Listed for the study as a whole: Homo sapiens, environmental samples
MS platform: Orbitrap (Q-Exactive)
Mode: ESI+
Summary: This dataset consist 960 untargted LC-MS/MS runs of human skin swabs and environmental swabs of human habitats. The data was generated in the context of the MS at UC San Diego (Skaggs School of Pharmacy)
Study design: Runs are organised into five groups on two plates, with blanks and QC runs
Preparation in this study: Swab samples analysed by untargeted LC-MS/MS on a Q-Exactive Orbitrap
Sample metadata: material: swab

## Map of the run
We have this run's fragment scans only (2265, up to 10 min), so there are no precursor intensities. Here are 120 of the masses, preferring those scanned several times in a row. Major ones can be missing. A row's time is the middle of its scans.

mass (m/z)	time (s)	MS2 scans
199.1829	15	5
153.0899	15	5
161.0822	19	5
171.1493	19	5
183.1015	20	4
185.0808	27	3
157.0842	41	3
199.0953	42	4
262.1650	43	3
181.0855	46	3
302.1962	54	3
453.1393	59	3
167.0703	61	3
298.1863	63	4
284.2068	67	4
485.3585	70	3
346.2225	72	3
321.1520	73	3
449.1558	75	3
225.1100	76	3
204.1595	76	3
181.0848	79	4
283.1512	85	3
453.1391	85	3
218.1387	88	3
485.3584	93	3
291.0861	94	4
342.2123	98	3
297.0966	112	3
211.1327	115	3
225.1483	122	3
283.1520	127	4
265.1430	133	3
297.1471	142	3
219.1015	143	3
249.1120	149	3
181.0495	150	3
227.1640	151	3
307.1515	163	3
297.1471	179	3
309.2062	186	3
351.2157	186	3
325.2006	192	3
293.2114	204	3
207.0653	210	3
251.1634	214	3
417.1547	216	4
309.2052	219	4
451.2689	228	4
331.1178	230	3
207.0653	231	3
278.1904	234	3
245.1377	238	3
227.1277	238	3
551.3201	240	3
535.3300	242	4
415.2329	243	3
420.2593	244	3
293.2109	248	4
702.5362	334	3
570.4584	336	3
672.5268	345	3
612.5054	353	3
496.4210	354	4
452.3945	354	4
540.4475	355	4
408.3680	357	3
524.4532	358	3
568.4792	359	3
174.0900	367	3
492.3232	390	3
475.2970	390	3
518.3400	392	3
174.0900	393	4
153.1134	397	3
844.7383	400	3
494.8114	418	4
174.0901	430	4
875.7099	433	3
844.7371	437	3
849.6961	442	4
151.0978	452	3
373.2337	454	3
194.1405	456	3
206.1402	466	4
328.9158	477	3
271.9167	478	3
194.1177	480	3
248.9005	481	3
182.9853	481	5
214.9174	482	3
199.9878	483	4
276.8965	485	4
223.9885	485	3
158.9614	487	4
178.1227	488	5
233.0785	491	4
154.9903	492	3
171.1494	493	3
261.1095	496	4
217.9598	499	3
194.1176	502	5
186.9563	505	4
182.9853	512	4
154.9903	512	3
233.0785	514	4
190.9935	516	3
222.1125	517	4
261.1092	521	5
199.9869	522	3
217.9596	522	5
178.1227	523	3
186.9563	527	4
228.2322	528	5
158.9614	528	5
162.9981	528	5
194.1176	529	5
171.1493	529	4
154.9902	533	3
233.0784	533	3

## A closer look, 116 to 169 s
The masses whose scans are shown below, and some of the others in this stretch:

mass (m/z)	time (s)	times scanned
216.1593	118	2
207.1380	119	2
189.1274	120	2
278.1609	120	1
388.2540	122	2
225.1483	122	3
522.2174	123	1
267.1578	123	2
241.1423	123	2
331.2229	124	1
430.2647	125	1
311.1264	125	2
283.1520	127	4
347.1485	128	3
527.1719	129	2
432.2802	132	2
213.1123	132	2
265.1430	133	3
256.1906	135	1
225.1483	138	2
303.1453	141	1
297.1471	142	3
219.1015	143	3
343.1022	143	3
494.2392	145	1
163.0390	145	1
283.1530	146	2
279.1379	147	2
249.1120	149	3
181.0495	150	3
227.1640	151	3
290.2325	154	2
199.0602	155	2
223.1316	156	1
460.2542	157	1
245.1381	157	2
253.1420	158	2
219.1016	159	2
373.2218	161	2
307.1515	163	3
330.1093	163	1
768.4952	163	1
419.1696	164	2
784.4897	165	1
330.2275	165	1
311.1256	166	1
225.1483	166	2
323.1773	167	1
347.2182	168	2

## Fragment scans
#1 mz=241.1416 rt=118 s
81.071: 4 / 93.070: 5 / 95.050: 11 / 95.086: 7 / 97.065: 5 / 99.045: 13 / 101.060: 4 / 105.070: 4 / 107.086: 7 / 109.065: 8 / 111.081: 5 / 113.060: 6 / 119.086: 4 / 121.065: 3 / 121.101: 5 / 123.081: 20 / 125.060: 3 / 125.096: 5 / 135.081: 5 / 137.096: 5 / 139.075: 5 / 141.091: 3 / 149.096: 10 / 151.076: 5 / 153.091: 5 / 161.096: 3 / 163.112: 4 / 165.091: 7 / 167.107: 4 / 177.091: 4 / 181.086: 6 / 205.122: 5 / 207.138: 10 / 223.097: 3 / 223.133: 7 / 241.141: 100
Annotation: By mass alone: 163.112 C11H15O+, 149.096 C10H13O+, 141.091 C8H13O2+, 137.096 C9H13O+, 135.081 C9H11O+, 125.096 C8H13O+, 125.060 C7H9O2+, 101.060 C5H9O2+. Formula: undetermined. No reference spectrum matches.

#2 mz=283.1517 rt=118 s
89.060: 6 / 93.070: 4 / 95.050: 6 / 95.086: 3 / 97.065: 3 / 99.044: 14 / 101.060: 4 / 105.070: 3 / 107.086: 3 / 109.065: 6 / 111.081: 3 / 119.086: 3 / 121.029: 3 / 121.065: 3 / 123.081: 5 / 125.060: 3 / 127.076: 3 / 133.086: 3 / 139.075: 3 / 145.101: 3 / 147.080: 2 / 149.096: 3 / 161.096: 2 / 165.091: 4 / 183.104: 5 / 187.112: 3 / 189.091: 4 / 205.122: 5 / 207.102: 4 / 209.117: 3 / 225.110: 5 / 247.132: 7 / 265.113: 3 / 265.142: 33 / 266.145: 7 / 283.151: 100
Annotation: Likely formula C13H24O5 ([M+Na]+, ion C13H24NaO5+). A better scan would help confirm this. Estimated probability 0.77.
Assigned peaks: 89.060 C4H9O2+ | 93.070 C7H9+ | 95.050 C6H7O+ | 95.086 C7H11+ | 97.065 C6H9O+ | 99.044 C5H7O2+ | 101.060 C5H9O2+ | 105.070 C8H9+ | 107.086 C8H11+ | 109.065 C7H9O+ | 111.081 C7H11O+ | 119.086 C9H11+ | 121.029 C7H5O2+ | 121.065 C8H9O+ | 123.081 C8H11O+ | 125.060 C7H9O2+ | 127.076 C7H11O2+ | 133.086 C6H13O3+ | 139.075 C8H11O2+ | 145.101 C11H13+ | 147.080 C10H11O+ | 149.096 C10H13O+ | 161.096 C11H13O+ | 165.091 C10H13O2+ | 187.112 C13H15O+ | 205.122 C13H17O2+ | 209.117 C12H17O3+ | 225.110 C10H18NaO4+ (C3H6O lost) | 265.142 C13H22NaO4+ (H2O lost) | 283.151 C13H24NaO5+ (precursor)

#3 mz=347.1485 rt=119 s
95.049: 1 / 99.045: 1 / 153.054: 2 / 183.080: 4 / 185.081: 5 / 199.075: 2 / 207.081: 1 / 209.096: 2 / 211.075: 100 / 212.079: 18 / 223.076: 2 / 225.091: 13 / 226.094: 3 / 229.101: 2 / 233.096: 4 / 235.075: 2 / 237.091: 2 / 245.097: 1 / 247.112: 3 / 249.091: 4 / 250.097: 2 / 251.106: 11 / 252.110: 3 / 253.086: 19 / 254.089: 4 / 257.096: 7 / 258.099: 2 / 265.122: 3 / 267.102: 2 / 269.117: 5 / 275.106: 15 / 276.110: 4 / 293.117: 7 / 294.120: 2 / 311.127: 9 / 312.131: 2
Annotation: Tentatively Oc1ccc2cc1-c1cc(ccc1O)CC(O)C(O)CC(O)C(O)C2 or a related isomer (C19H22O6, [M+H]+). Estimated probability 0.51.
Structure candidates for C19H22O6 [M+H]+, most likely first: Oc1ccc2cc1-c1cc(ccc1O)CC(O)C(O)CC(O)C(O)C2: 0.35 | Oc1ccc2cc1-c1cc(ccc1O)CC(O)C(O)C(O)CC(O)C2: 0.11 | not listed: 0.54
Assigned peaks: 185.081 C9H13O4+ | 211.075 C14H11O2+ | 225.091 C15H13O2+ | 251.106 C17H15O2+ | 253.086 C16H13O3+ | 257.096 C19H13O+ | 269.117 C17H17O3+ (C2H6O3 lost) | 275.106 C19H15O2+ | 293.117 C19H17O3+ (3 H2O lost) | 311.127 C19H19O4+ (2 H2O lost)

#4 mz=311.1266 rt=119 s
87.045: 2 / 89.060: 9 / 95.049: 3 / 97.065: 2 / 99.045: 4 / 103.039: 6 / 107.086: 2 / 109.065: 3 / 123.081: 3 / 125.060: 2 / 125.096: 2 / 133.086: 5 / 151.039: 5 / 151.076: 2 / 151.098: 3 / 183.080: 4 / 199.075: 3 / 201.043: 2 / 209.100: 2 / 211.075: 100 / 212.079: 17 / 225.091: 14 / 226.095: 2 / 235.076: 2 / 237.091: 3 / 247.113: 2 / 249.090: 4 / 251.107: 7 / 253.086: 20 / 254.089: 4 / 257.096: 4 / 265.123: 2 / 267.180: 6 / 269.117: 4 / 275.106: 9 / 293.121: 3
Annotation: Ion formula probably C19H19O4+. The call may need more than this one scan. Estimated probability 0.53.
Assigned peaks: 103.039 C4H7O3+ | 151.039 C8H7O3+ | 211.075 C14H11O2+ | 225.091 C15H13O2+ (C4H6O2 lost) | 249.090 C17H13O2+ (C2H6O2 lost) | 251.107 C17H15O2+ (C2H4O2 lost) | 253.086 C16H13O3+ (C3H6O lost) | 257.096 C19H13O+ (3 H2O lost) | 269.117 C17H17O3+ (C2H2O lost) | 275.106 C19H15O2+ (2 H2O lost)

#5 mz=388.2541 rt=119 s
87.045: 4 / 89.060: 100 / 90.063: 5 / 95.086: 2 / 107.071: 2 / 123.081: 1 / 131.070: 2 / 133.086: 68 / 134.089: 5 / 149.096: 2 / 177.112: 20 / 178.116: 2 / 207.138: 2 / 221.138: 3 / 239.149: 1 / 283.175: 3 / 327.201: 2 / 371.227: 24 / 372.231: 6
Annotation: [M+NH4]+ of C16H34O9, probably Octaethylene glycol, OCCOCCOCCOCCOCCOCCOCCOCCO. Estimated probability 0.90. Likely class: Organooxygen compounds.
Structure candidates for C16H34O9 [M+NH4]+, most likely first: Octaethylene glycol, OCCOCCOCCOCCOCCOCCOCCOCCO: 0.90 | not listed: 0.10
Assigned peaks: 87.045 C4H7O2+ | 89.060 C4H9O2+ from *CCOCCO | 133.086 C6H13O3+ from *CCOCCOCCO | 177.112 C8H17O4+ from *CCOCCOCCOCCO | 371.227 C16H35O9+ (NH3 lost)

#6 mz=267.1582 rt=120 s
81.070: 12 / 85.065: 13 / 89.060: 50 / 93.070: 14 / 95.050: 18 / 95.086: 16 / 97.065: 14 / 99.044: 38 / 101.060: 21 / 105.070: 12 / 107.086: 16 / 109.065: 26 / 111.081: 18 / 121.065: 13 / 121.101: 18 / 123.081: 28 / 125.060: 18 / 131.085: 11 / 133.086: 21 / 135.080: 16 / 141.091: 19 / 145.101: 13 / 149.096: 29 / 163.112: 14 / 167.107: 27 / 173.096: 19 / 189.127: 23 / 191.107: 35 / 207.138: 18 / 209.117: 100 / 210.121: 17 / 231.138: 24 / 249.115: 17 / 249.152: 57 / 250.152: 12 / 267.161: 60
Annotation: Likely formula C15H22O4 ([M+H]+, ion C15H23O4+). Estimated probability 0.80.
Assigned peaks: 81.070 C6H9+ | 85.065 C5H9O+ | 93.070 C7H9+ | 95.050 C6H7O+ | 95.086 C7H11+ | 97.065 C6H9O+ | 99.044 C5H7O2+ | 101.060 C5H9O2+ | 105.070 C8H9+ | 107.086 C8H11+ | 109.065 C7H9O+ | 111.081 C7H11O+ | 121.065 C8H9O+ | 121.101 C9H13+ | 123.081 C8H11O+ | 125.060 C7H9O2+ | 131.085 C10H11+ | 135.080 C9H11O+ | 141.091 C8H13O2+ | 145.101 C11H13+ | 149.096 C10H13O+ | 163.112 C11H15O+ | 167.107 C10H15O2+ | 173.096 C12H13O+ | 189.127 C13H17O+ (C2H6O3 lost) | 191.107 C12H15O2+ (C3H8O2 lost) | 207.138 C13H19O2+ (C2H4O2 lost) | 209.117 C12H17O3+ (C3H6O lost) | 231.138 C15H19O2+ (2 H2O lost) | 267.161 C15H23O4+ (precursor)

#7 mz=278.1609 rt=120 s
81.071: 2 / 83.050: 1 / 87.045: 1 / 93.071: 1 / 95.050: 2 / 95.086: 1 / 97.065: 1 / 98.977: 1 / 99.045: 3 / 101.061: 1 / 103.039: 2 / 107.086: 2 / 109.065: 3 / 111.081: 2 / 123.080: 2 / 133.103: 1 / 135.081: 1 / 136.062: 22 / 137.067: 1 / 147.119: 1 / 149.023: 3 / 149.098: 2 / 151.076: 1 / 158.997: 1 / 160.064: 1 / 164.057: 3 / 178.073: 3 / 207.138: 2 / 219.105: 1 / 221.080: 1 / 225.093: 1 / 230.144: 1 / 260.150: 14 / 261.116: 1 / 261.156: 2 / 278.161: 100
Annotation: The ion is best explained as C13H20N5O2+.
Assigned peaks: 81.071 C6H9+ | 95.050 C6H7O+ | 95.086 C7H11+ | 97.065 C6H9O+ | 99.045 C5H7O2+ | 107.086 C8H11+ | 109.065 C7H9O+ | 111.081 C7H11O+ | 123.080 C8H11O+ | 135.081 C9H11O+ | 136.062 C5H6N5+ | 151.076 C9H11O2+ | 164.057 C6H6N5O+ | 178.073 C7H8N5O+ | 260.150 C13H18N5O+ (H2O lost) | 278.161 C13H20N5O2+ (precursor)

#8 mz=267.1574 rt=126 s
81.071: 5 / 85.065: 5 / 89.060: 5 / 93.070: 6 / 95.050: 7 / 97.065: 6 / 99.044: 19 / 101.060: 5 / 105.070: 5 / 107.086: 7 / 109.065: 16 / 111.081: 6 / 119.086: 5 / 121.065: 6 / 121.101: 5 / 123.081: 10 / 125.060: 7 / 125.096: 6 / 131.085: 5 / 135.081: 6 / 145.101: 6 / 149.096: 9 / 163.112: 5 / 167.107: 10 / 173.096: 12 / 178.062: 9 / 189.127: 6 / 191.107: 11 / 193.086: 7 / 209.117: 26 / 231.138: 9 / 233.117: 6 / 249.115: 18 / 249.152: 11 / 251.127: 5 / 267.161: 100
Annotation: By mass alone: 163.112 C11H15O+, 149.096 C10H13O+, 145.101 C11H13+, 135.081 C9H11O+, 131.085 C10H11+, 125.096 C8H13O+, 125.060 C7H9O2+, 123.081 C8H11O+, 121.101 C9H13+, 121.065 C8H9O+, 119.086 C9H11+, 111.081 C7H11O+, 109.065 C7H9O+, 107.086 C8H11+, 105.070 C8H9+, 101.060 C5H9O2+, 99.044 C5H7O2+, 97.065 C6H9O+, 89.060 C4H9O2+, 85.065 C5H9O+, 81.071 C6H9+. Formula: undetermined. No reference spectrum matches.

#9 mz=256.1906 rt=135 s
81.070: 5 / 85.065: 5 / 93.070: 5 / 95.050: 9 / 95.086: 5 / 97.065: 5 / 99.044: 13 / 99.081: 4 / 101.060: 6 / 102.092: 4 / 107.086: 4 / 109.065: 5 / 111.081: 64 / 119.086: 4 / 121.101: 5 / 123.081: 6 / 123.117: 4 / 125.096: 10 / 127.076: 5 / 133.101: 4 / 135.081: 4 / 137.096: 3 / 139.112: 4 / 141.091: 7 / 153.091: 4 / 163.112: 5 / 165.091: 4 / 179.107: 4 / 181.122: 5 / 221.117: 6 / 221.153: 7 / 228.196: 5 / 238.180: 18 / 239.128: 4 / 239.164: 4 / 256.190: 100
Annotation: Composition C14H26NO3+; not identified further. Estimated probability 0.99.
Assigned peaks: 81.070 C6H9+ | 85.065 C5H9O+ | 93.070 C7H9+ | 95.050 C6H7O+ | 95.086 C7H11+ | 97.065 C6H9O+ | 99.044 C5H7O2+ | 99.081 C6H11O+ | 101.060 C5H9O2+ | 107.086 C8H11+ | 109.065 C7H9O+ | 111.081 C7H11O+ | 119.086 C9H11+ | 121.101 C9H13+ | 123.081 C8H11O+ | 123.117 C9H15+ | 125.096 C8H13O+ | 127.076 C7H11O2+ | 133.101 C10H13+ | 135.081 C9H11O+ | 137.096 C9H13O+ | 139.112 C9H15O+ | 141.091 C8H13O2+ | 153.091 C9H13O2+ | 163.112 C11H15O+ | 179.107 C11H15O2+ | 181.122 C11H17O2+ (C3H9NO lost) | 221.153 C14H21O2+ (H2O + NH3 lost) | 228.196 C13H26NO2+ (CO lost) | 238.180 C14H24NO2+ (H2O lost) | 239.164 C14H23O3+ (NH3 lost) | 256.190 C14H26NO3+ (precursor)

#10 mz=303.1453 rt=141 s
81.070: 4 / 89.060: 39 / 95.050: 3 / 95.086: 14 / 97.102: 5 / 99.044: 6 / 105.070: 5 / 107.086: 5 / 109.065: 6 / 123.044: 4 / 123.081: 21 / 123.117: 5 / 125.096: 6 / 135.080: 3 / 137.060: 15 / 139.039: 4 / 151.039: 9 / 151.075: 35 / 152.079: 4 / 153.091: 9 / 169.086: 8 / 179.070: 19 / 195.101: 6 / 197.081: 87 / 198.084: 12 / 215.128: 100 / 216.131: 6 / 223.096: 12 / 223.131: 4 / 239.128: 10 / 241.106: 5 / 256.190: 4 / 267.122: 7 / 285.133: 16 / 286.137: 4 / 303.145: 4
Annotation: Ion formula probably C14H23O7+. Estimated probability 0.65.
Assigned peaks: 81.070 C6H9+ | 89.060 C4H9O2+ | 95.086 C7H11+ | 97.102 C7H13+ | 99.044 C5H7O2+ | 105.070 C8H9+ | 107.086 C8H11+ | 109.065 C7H9O+ | 123.044 C7H7O2+ | 123.081 C8H11O+ | 123.117 C9H15+ | 125.096 C8H13O+ | 137.060 C8H9O2+ | 151.039 C8H7O3+ | 151.075 C9H11O2+ | 153.091 C9H13O2+ | 169.086 C9H13O3+ | 195.101 C11H15O3+ | 197.081 C10H13O4+ | 215.128 C11H19O4+ (C3H4O3 lost) | 223.096 C12H15O4+ | 239.128 C13H19O4+ (CH2O2 + H2O lost) | 241.106 C12H17O5+ (C2H6O2 lost) | 267.122 C14H19O5+ (2 H2O lost) | 285.133 C14H21O6+ (H2O lost) | 303.145 C14H23O7+ (precursor)

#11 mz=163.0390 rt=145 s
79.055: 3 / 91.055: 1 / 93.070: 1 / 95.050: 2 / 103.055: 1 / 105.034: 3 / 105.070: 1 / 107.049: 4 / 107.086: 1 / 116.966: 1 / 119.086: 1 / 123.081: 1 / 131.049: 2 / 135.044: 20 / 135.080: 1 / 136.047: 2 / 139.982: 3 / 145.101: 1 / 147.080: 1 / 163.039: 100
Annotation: Composition C9H7O3+; not identified further. Estimated probability 1.00.
Assigned peaks: 79.055 C6H7+ (C3O3 lost) | 105.034 C7H5O+ (C2H2O2 lost) | 107.049 C7H7O+ (C2O2 lost) | 135.044 C8H7O2+ (CO lost) | 163.039 C9H7O3+ (precursor)

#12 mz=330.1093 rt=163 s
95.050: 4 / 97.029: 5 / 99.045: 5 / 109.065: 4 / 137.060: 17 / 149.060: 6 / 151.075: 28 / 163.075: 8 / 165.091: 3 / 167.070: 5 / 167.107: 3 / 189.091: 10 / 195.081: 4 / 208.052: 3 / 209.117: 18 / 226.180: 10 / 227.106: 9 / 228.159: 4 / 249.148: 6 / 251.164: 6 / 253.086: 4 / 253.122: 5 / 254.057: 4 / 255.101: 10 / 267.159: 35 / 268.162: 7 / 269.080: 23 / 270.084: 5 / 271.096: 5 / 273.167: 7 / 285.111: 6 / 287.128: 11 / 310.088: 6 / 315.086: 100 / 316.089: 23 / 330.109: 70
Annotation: Likely metal adduct ion. Estimated probability 0.56.

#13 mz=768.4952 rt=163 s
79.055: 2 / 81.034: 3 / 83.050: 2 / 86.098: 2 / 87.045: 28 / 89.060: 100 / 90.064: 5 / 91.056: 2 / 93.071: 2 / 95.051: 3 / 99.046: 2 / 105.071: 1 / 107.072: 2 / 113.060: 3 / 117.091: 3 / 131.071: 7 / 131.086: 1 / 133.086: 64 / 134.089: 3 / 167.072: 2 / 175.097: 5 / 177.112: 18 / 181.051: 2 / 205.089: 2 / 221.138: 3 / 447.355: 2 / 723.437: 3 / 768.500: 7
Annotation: Likely formula C34H70O17 ([M+NH4]+, ion C34H74NO17+). Estimated probability 0.81. Likely class: Organooxygen compounds.
Structure candidates for C34H70O17 [M+NH4]+, most likely first: CCOCCOCCOCCOCCOCCOCCOCCOCCOCCOCCOCCOCCOCCOCCOCCOCCO (in silico): 0.14 | not listed: 0.86
Assigned peaks: 87.045 C4H7O2+ | 89.060 C4H9O2+ | 131.071 C6H11O3+ | 133.086 C6H13O3+ | 175.097 C8H15O4+ | 177.112 C8H17O4+ | 768.500 C34H74NO17+ (precursor)

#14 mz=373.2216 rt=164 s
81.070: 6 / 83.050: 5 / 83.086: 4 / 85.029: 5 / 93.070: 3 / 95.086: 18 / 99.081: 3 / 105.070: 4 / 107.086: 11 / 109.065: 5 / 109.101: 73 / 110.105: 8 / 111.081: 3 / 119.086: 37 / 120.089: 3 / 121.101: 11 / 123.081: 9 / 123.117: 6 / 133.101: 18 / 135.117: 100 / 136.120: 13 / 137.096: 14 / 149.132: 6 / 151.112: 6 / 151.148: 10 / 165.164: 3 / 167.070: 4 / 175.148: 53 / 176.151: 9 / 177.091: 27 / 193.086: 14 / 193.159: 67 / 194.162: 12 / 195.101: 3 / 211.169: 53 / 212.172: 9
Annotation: Likely formula C19H32O7 ([M+H]+, ion C19H33O7+). Estimated probability 0.98. Likely class: Fatty Acyls.
Structure candidates for C19H32O7 [M+H]+, most likely first: CC1=CC(=O)CC(C)(C)C1CCC(C)OC1OC(CO)C(O)C(O)C1O: 0.12 | not listed: 0.88
Assigned peaks: 81.070 C6H9+ | 83.050 C5H7O+ | 85.029 C4H5O2+ | 95.086 C7H11+ | 105.070 C8H9+ | 107.086 C8H11+ | 109.065 C7H9O+ | 109.101 C8H13+ | 119.086 C9H11+ | 121.101 C9H13+ | 123.081 C8H11O+ | 123.117 C9H15+ | 133.101 C10H13+ | 135.117 C10H15+ | 137.096 C9H13O+ | 149.132 C11H17+ | 151.112 C10H15O+ | 151.148 C11H19+ | 175.148 C13H19+ | 177.091 C11H13O2+ | 193.086 C11H13O3+ | 193.159 C13H21O+ | 211.169 C13H23O2+

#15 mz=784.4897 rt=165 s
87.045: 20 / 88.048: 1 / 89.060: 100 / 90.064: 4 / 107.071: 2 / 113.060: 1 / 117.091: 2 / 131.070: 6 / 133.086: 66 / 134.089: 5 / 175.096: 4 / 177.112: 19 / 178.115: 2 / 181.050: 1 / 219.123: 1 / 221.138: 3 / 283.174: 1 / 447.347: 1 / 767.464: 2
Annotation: [M+NH4]+ of C34H70O18, probably HO-PEG17-OH, OCCOCCOCCOCCOCCOCCOCCOCCOCCOCCOCCOCCOCCOCCOCCOCCOCCO. Estimated probability 0.87. Likely class: Organooxygen compounds.
Structure candidates for C34H70O18 [M+NH4]+, most likely first: HO-PEG17-OH, OCCOCCOCCOCCOCCOCCOCCOCCOCCOCCOCCOCCOCCOCCOCCOCCOCCO: 0.87 | not listed: 0.13
Assigned peaks: 87.045 C4H7O2+ | 89.060 C4H9O2+ from *CCOCCO | 131.070 C6H11O3+ | 133.086 C6H13O3+ from *CCOCCOCCO | 177.112 C8H17O4+ from *CCOCCOCCOCCO

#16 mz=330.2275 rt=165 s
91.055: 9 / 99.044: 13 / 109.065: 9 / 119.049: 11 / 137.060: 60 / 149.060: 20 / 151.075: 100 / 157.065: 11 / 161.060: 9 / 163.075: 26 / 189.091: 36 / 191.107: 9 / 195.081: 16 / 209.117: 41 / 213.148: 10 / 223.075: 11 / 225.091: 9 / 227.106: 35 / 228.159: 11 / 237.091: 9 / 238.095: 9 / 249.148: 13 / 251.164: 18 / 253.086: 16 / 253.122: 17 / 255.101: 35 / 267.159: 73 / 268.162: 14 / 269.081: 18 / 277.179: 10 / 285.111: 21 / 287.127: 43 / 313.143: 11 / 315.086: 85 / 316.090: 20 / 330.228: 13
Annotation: Likely formula C17H28O5 ([M+NH4]+, ion C17H32NO5+).

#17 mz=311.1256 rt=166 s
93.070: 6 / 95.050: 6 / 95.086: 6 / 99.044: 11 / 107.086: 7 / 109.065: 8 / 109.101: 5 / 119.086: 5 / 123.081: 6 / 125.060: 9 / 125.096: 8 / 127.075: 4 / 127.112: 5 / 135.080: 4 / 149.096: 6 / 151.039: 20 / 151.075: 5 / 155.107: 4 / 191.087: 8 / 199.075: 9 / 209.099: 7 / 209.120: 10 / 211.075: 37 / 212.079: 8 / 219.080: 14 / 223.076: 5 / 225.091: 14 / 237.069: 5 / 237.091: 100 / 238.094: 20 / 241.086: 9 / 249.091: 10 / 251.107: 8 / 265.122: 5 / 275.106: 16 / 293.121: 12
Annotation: Losses from the precursor: 2 H2O to 275.106. By mass alone: 149.096 C10H13O+, 127.112 C8H15O+, 125.096 C8H13O+, 125.060 C7H9O2+, 123.081 C8H11O+, 109.065 C7H9O+, 107.086 C8H11+, 99.044 C5H7O2+, 95.086 C7H11+, 95.050 C6H7O+, 93.070 C7H9+. Candidate ion formulas, none certain: C17H20NaO4+ 0.10. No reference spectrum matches.

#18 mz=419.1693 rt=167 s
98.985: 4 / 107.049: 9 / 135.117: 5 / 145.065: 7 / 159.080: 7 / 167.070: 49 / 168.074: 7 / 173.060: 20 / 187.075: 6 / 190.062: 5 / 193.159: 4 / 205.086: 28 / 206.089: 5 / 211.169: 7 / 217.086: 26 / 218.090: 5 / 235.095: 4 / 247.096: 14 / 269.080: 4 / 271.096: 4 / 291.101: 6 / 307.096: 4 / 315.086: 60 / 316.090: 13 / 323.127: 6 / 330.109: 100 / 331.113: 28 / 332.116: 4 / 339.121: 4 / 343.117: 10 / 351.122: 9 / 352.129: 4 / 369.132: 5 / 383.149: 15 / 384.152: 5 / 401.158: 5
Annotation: Likely syringaresinol, COc1cc(C2OCC3C(c4cc(OC)c(O)c(OC)c4)OCC23)cc(OC)c1O or a close isomer (C22H26O8, [M+H]+). Estimated probability 0.80.
Structure candidates for C22H26O8 [M+H]+, most likely first: syringaresinol, COc1cc(C2OCC3C(c4cc(OC)c(O)c(OC)c4)OCC23)cc(OC)c1O: 0.44 | not listed: 0.56
Assigned peaks: 107.049 C7H7O+ | 135.117 C10H15+ | 145.065 C10H9O+ | 159.080 C11H11O+ | 167.070 C9H11O3+ | 173.060 C11H9O2+ | 187.075 C12H11O2+ | 205.086 C12H13O3+ | 217.086 C13H13O3+ | 247.096 C14H15O4+ | 269.080 C16H13O4+ | 271.096 C16H15O4+ | 291.101 C19H15O3+ | 307.096 C19H15O4+ | 315.086 C17H15O6+ | 323.127 C20H19O4+ | 330.109 C18H18O6+• | 343.117 C19H19O6+ (C3H8O2 lost) | 351.122 C21H19O5+ | 369.132 C21H21O6+ | 383.149 C22H23O6+ (2 H2O lost) | 401.158 C22H25O7+ (H2O lost)

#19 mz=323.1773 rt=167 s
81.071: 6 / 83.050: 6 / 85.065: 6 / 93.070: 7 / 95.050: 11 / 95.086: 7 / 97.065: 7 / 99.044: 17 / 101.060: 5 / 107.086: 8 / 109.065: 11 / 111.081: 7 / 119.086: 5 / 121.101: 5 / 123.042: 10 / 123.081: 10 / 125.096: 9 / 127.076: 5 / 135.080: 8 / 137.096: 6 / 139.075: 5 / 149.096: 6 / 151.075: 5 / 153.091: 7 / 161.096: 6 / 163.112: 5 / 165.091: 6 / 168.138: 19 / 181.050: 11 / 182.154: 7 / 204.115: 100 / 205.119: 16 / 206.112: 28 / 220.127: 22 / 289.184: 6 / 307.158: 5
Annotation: By mass alone: 168.138 C10H18NO+, 163.112 C11H15O+, 149.096 C10H13O+, 137.096 C9H13O+, 135.080 C9H11O+, 127.076 C7H11O2+, 125.096 C8H13O+, 123.081 C8H11O+, 121.101 C9H13+, 119.086 C9H11+, 111.081 C7H11O+, 109.065 C7H9O+, 107.086 C8H11+, 101.060 C5H9O2+, 99.044 C5H7O2+, 97.065 C6H9O+, 95.086 C7H11+, 95.050 C6H7O+, 93.070 C7H9+, 85.065 C5H9O+, 83.050 C5H7O+, 81.071 C6H9+. Formula: undetermined. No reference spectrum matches.

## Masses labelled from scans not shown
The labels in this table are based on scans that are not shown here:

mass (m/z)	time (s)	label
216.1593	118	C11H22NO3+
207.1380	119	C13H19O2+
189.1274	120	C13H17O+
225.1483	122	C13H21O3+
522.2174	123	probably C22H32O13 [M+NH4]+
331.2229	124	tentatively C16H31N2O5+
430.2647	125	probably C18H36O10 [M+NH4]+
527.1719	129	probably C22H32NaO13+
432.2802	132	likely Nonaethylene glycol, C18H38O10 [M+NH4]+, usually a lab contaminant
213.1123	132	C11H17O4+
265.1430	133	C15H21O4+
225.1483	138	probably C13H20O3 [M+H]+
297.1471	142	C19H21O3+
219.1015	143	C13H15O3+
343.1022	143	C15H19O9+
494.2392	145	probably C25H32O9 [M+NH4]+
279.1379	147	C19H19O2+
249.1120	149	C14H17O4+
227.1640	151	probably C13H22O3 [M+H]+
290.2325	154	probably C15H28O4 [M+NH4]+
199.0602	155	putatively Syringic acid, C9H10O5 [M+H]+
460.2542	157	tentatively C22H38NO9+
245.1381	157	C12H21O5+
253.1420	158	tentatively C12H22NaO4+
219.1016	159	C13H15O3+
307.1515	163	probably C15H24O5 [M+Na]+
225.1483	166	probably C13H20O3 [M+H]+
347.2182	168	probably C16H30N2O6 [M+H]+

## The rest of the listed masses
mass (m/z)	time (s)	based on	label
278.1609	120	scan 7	C13H20N5O2+
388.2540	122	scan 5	likely Octaethylene glycol, C16H34O9 [M+NH4]+, usually a lab contaminant
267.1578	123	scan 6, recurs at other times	probably C15H22O4 [M+H]+ (perhaps background, or a peak's tail)
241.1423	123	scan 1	unknown
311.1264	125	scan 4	tentatively C19H19O4+
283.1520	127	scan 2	probably C13H24O5 [M+Na]+
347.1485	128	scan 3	tentatively Oc1ccc2cc1-c1cc(ccc1O)CC(O)C(O)CC(O)C(O)C2 or an isomer, C19H22O6 [M+H]+
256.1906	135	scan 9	C14H26NO3+
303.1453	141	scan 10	tentatively C14H23O7+
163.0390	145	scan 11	C9H7O3+
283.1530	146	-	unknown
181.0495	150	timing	probably [M+H-H2O]+ of the molecule that gives 199.0602 (putatively Syringic acid)
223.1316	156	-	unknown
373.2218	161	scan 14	probably C19H32O7 [M+H]+
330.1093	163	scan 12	probably a metal adduct ion
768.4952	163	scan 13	probably C34H70O17 [M+NH4]+, in a PEG-type series, so probably a contaminant
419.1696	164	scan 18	likely syringaresinol or an isomer, C22H26O8 [M+H]+
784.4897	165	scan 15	likely HO-PEG17-OH, C34H70O18 [M+NH4]+, usually a lab contaminant
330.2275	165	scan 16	probably C17H28O5 [M+NH4]+
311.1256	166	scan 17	unknown
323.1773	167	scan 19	unknown

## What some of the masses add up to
- At 155 s, 2 masses probably come from one molecule, putatively Syringic acid (C9H10O5): 199.0602 [M+H]+ and 181.0495 [M+H-H2O]+.